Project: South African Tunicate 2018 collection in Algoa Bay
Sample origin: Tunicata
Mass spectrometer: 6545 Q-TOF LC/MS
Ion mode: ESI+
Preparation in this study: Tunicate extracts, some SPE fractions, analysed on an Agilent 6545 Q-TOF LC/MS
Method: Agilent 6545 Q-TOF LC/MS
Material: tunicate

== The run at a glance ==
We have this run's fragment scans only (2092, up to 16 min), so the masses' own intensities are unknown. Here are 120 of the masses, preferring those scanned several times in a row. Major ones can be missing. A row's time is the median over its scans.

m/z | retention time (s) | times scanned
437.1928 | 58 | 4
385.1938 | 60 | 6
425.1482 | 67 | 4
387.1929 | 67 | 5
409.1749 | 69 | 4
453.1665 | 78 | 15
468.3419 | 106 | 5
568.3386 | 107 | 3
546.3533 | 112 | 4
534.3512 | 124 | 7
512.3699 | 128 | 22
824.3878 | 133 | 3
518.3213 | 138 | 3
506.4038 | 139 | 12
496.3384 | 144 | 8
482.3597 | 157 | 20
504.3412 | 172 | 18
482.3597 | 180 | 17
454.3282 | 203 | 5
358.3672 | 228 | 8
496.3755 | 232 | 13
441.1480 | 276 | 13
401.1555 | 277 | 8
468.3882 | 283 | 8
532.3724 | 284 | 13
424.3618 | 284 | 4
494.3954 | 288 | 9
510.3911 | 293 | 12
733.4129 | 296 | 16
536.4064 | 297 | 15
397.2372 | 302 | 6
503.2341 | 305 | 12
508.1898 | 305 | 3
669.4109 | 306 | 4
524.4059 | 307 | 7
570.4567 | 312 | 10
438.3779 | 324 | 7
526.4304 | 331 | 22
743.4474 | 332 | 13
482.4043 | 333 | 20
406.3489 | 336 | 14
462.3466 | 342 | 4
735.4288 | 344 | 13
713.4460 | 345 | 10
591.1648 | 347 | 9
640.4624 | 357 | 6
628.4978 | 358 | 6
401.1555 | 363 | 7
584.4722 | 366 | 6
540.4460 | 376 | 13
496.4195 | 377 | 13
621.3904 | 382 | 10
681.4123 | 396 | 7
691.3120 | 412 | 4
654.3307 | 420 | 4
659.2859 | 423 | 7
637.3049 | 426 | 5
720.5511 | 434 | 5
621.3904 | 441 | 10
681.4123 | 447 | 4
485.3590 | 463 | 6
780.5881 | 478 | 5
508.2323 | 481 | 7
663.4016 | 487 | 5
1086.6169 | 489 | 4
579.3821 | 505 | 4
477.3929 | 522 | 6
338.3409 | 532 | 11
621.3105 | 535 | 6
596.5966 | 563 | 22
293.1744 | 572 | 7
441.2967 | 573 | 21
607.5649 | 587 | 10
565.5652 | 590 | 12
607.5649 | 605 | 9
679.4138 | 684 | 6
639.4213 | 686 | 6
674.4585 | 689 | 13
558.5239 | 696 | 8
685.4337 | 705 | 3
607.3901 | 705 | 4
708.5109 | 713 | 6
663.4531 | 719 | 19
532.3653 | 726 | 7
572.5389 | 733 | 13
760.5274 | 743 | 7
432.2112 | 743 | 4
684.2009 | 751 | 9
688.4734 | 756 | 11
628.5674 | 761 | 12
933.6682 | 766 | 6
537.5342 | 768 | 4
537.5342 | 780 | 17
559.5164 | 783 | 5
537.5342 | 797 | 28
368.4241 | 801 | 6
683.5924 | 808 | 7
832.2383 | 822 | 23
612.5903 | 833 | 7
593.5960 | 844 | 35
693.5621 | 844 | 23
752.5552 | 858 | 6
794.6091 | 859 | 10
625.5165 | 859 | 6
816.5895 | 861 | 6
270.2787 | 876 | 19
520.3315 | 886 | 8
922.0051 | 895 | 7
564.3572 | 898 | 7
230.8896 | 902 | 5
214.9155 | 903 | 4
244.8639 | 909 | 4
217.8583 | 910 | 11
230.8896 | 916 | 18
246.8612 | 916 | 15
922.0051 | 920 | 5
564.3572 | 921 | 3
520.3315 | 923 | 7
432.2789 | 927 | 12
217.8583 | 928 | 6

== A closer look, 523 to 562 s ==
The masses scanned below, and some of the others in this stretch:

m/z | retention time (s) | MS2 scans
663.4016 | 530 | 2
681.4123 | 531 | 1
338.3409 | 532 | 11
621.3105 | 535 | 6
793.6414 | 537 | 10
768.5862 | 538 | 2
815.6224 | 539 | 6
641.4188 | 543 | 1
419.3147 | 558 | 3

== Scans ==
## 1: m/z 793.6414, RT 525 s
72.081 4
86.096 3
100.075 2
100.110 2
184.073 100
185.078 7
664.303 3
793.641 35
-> Likely formula C43H86NO8P ([M+NH4]+, ion C43H90N2O8P+).
Peaks:
  m/z 184.073 C5H15NO4P+
  m/z 793.641 precursor

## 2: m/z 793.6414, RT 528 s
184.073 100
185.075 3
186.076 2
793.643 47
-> Likely formula C43H86NO8P ([M+NH4]+, ion C43H90N2O8P+).
Peaks:
  m/z 184.073 C5H15NO4P+
  m/z 793.643 precursor

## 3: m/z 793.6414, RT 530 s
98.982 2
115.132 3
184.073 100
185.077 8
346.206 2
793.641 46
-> Likely formula C43H86NO8P ([M+NH4]+, ion C43H90N2O8P+). Class: Glycerophospholipids.
Peaks:
  m/z 184.073 C5H15NO4P+
  m/z 793.641 precursor

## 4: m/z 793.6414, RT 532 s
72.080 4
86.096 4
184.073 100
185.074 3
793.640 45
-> Likely formula C43H86NO8P ([M+NH4]+, ion C43H90N2O8P+).
Peaks:
  m/z 86.096 C5H12N+
  m/z 184.073 C5H15NO4P+
  m/z 793.640 precursor

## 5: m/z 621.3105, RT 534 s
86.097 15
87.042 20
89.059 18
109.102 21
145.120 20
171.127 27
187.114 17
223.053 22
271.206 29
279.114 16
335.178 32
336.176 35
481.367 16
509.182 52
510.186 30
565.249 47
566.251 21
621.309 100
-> Neutral losses: C4H8 to 565.249. Small ions: 89.059 C4H9O2+, 86.097 C5H12N+. Possible markers: 89.059 (polyethylene glycol unit), 86.097 (leucine or isoleucine immonium). Formula: undetermined. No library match.

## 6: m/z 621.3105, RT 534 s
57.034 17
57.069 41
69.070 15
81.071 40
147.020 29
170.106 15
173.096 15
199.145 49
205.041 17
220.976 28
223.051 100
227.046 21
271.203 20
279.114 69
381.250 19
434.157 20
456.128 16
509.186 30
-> Likely formula C33H50O7P2 ([M+H]+, ion C33H51O7P2+). A better scan would help confirm this.
Peaks:
  m/z 57.034 C3H5O+
  m/z 57.069 C4H9+
  m/z 69.070 C5H9+
  m/z 81.071 C6H9+
  m/z 147.020 C5H8O3P+
  m/z 173.096 C12H13O+
  m/z 220.976 C6H7O5P2+
  m/z 223.051 C11H12O3P+
  m/z 227.046 C10H12O4P+
  m/z 279.114 C15H20O3P+
  m/z 509.186 C25H35O7P2+
Possible structures for C33H50O7P2 [M+H]+ (probability):
  CC(C)(C)c1ccc(OP2OCC3(CO2)COP(=O)(Oc2ccc(C(C)(C)C)cc2C(C)(C)C)OC3)c(C(C)(C)C)c1 (10%)
  CC(C)(C)c1ccc(OP2(=O)CC3(CO2)COP(=O)(Oc2ccc(C(C)(C)C)cc2C(C)(C)C)OC3)c(C(C)(C)C)c1 (in silico) (3%)
  none of these (87%)

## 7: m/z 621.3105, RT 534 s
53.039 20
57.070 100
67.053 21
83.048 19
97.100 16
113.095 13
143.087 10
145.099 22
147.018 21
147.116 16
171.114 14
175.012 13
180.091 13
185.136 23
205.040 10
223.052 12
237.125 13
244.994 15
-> Likely formula C33H50O7P2 ([M+H]+, ion C33H51O7P2+). A better scan would help confirm this.
Peaks:
  m/z 53.039 C4H5+
  m/z 57.070 C4H9+
  m/z 83.048 C5H7O+
  m/z 113.095 C7H13O+
  m/z 147.116 C11H15+
  m/z 205.040 C4H15O5P2+
  m/z 223.052 C11H12O3P+
  m/z 237.125 C10H22O4P+
Possible structures for C33H50O7P2 [M+H]+ (probability):
  CC(C)(C)c1ccc(OP2OCC3(CO2)COP(=O)(Oc2ccc(C(C)(C)C)cc2C(C)(C)C)OC3)c(C(C)(C)C)c1 (10%)
  CC(C)(C)c1ccc(OP2(=O)CC3(CO2)COP(=O)(Oc2ccc(C(C)(C)C)cc2C(C)(C)C)OC3)c(C(C)(C)C)c1 (in silico) (3%)
  none of these (87%)

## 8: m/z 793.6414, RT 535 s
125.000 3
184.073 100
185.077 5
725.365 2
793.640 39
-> Likely formula C43H86NO8P ([M+NH4]+, ion C43H90N2O8P+).
Peaks:
  m/z 184.073 C5H15NO4P+
  m/z 793.640 precursor

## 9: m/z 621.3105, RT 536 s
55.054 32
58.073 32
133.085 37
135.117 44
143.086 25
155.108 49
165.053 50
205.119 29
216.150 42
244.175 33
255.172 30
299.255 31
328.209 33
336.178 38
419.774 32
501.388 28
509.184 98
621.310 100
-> Composition C33H51O7P2+; not identified further. A better scan would help confirm this.

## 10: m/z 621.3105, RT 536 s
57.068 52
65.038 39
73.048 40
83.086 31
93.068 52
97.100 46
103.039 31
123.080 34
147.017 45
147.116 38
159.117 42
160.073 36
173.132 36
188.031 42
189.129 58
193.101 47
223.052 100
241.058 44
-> Ion formula probably C33H51O7P2+. A better scan would help confirm this.

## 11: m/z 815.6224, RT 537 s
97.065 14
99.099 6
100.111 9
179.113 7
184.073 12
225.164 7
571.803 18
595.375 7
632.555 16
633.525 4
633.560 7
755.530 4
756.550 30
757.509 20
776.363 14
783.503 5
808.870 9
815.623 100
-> Ion formula probably C43H89N2NaO8P+. This ion alone may not settle the call.

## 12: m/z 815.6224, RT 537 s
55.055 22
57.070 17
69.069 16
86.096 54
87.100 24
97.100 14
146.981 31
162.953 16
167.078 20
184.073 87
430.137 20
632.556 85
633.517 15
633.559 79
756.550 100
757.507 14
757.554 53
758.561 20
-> Neutral losses: C3H9N to 756.550. Small ions: 86.096 C5H12N+, 57.070 C4H9+, 55.055 C4H7+. Formula: undetermined. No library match.

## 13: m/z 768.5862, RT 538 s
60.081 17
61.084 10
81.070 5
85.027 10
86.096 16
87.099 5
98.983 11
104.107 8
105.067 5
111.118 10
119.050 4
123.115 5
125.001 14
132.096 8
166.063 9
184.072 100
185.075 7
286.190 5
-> [M+H]+ of PC O-36:4, C44H82NO7P (rule-based lipid annotation). Sum composition; the individual chains are not resolved.
Peaks:
  m/z 60.081 C3H10N+
  m/z 81.070 C6H9+
  m/z 85.027 C4H5O2+
  m/z 86.096 C5H12N+
  m/z 104.107 C5H14NO+
  m/z 166.063 C5H13NO3P+
  m/z 184.072 C5H15NO4P+

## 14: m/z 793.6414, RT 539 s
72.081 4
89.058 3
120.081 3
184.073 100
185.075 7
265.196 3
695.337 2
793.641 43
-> Likely formula C43H86NO8P ([M+NH4]+, ion C43H90N2O8P+). Class: Glycerophospholipids.
Peaks:
  m/z 184.073 C5H15NO4P+
  m/z 793.641 precursor

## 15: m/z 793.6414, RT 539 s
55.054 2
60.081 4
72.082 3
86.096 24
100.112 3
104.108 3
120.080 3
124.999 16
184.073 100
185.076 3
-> Likely formula C43H86NO8P ([M+NH4]+, ion C43H90N2O8P+). Class: Glycerophospholipids.
Peaks:
  m/z 86.096 C5H12N+
  m/z 184.073 C5H15NO4P+

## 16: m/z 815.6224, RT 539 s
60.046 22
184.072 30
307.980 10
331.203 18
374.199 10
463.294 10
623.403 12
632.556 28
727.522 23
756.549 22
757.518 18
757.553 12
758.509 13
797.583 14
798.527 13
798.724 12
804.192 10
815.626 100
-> Ion formula probably C43H89N2NaO8P+. This ion alone may not settle the call.

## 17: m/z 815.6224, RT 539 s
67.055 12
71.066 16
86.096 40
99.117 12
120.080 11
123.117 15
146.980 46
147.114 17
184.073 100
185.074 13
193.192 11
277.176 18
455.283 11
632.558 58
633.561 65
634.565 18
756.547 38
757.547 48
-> Ion formula probably C43H89N2NaO8P+. This ion alone may not settle the call.
Peaks:
  m/z 67.055 C5H7+
  m/z 86.096 C5H12N+
  m/z 99.117 C7H15+
  m/z 120.080 C8H10N+
  m/z 123.117 C9H15+
  m/z 756.547 C40H80NNaO8P+
  m/z 757.547 C39H79N2NaO8P+

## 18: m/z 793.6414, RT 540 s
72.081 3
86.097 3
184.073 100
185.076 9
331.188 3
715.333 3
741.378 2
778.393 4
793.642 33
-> Likely formula C43H86NO8P ([M+NH4]+, ion C43H90N2O8P+).
Peaks:
  m/z 184.073 C5H15NO4P+
  m/z 793.642 precursor

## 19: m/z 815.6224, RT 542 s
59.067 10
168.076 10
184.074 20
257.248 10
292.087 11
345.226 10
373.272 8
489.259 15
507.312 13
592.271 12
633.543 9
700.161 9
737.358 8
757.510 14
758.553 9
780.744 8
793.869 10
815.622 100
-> Ion formula probably C43H89N2NaO8P+. This ion alone may not settle the call.

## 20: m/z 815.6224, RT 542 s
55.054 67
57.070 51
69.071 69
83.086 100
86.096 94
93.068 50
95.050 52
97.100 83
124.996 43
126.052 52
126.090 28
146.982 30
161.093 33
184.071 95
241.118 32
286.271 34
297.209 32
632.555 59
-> Small ions: 95.050 C6H7O+, 86.096 C5H12N+, 83.086 C6H11+, 57.070 C4H9+, 55.054 C4H7+. Formula: undetermined. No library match.

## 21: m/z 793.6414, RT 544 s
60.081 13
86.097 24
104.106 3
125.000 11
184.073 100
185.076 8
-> Likely formula C43H86NO8P ([M+NH4]+, ion C43H90N2O8P+). Class: Glycerophospholipids.
Peaks:
  m/z 60.081 C3H10N+
  m/z 86.097 C5H12N+
  m/z 125.000 C2H6O4P+
  m/z 184.073 C5H15NO4P+

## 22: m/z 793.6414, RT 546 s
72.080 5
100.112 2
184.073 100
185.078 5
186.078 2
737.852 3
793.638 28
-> Likely formula C43H86NO8P ([M+NH4]+, ion C43H90N2O8P+).
Peaks:
  m/z 72.080 C4H10N+
  m/z 184.073 C5H15NO4P+
  m/z 793.638 precursor

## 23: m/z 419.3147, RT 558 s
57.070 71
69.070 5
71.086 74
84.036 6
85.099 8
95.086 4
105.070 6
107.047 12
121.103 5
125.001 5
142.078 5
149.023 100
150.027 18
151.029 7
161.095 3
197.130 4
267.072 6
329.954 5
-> Small ions: 105.070 C8H9+, 71.086 C5H11+, 69.070 C5H9+, 57.070 C4H9+. Formula: undetermined. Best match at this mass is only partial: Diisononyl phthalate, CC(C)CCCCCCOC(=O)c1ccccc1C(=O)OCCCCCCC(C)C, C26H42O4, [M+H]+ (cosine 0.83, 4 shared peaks).

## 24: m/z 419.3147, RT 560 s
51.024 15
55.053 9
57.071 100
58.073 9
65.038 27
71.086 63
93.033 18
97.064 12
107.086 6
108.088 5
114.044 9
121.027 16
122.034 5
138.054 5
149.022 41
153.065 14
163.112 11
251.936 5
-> Tentatively Diisononyl phthalate, CC(C)CCCCCCOC(=O)c1ccccc1C(=O)OCCCCCCC(C)C or a related isomer (C26H42O4, [M+H]+).
Peaks:
  m/z 51.024 C4H3+
  m/z 57.071 C4H9+
  m/z 65.038 C5H5+
  m/z 71.086 C5H11+
  m/z 93.033 C6H5O+
  m/z 97.064 C6H9O+
  m/z 107.086 C8H11+
  m/z 163.112 C11H15O+

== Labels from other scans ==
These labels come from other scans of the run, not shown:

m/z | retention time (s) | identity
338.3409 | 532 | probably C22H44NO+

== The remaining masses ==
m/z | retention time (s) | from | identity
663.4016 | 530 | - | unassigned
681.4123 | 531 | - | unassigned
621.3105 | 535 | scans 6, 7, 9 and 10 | probably C33H50O7P2 [M+H]+
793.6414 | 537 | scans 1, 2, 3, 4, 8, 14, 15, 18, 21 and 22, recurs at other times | probably C43H86NO8P [M+NH4]+ (perhaps background, or a peak's tail)
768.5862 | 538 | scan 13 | PC O-36:4, C44H82NO7P [M+H]+
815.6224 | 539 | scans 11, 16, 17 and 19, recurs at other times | tentatively C43H89N2NaO8P+ (perhaps background, or a peak's tail)
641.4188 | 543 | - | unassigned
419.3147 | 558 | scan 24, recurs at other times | tentatively Diisononyl phthalate or an isomer, C26H42O4 [M+H]+, usually a lab contaminant (perhaps background, or a peak's tail)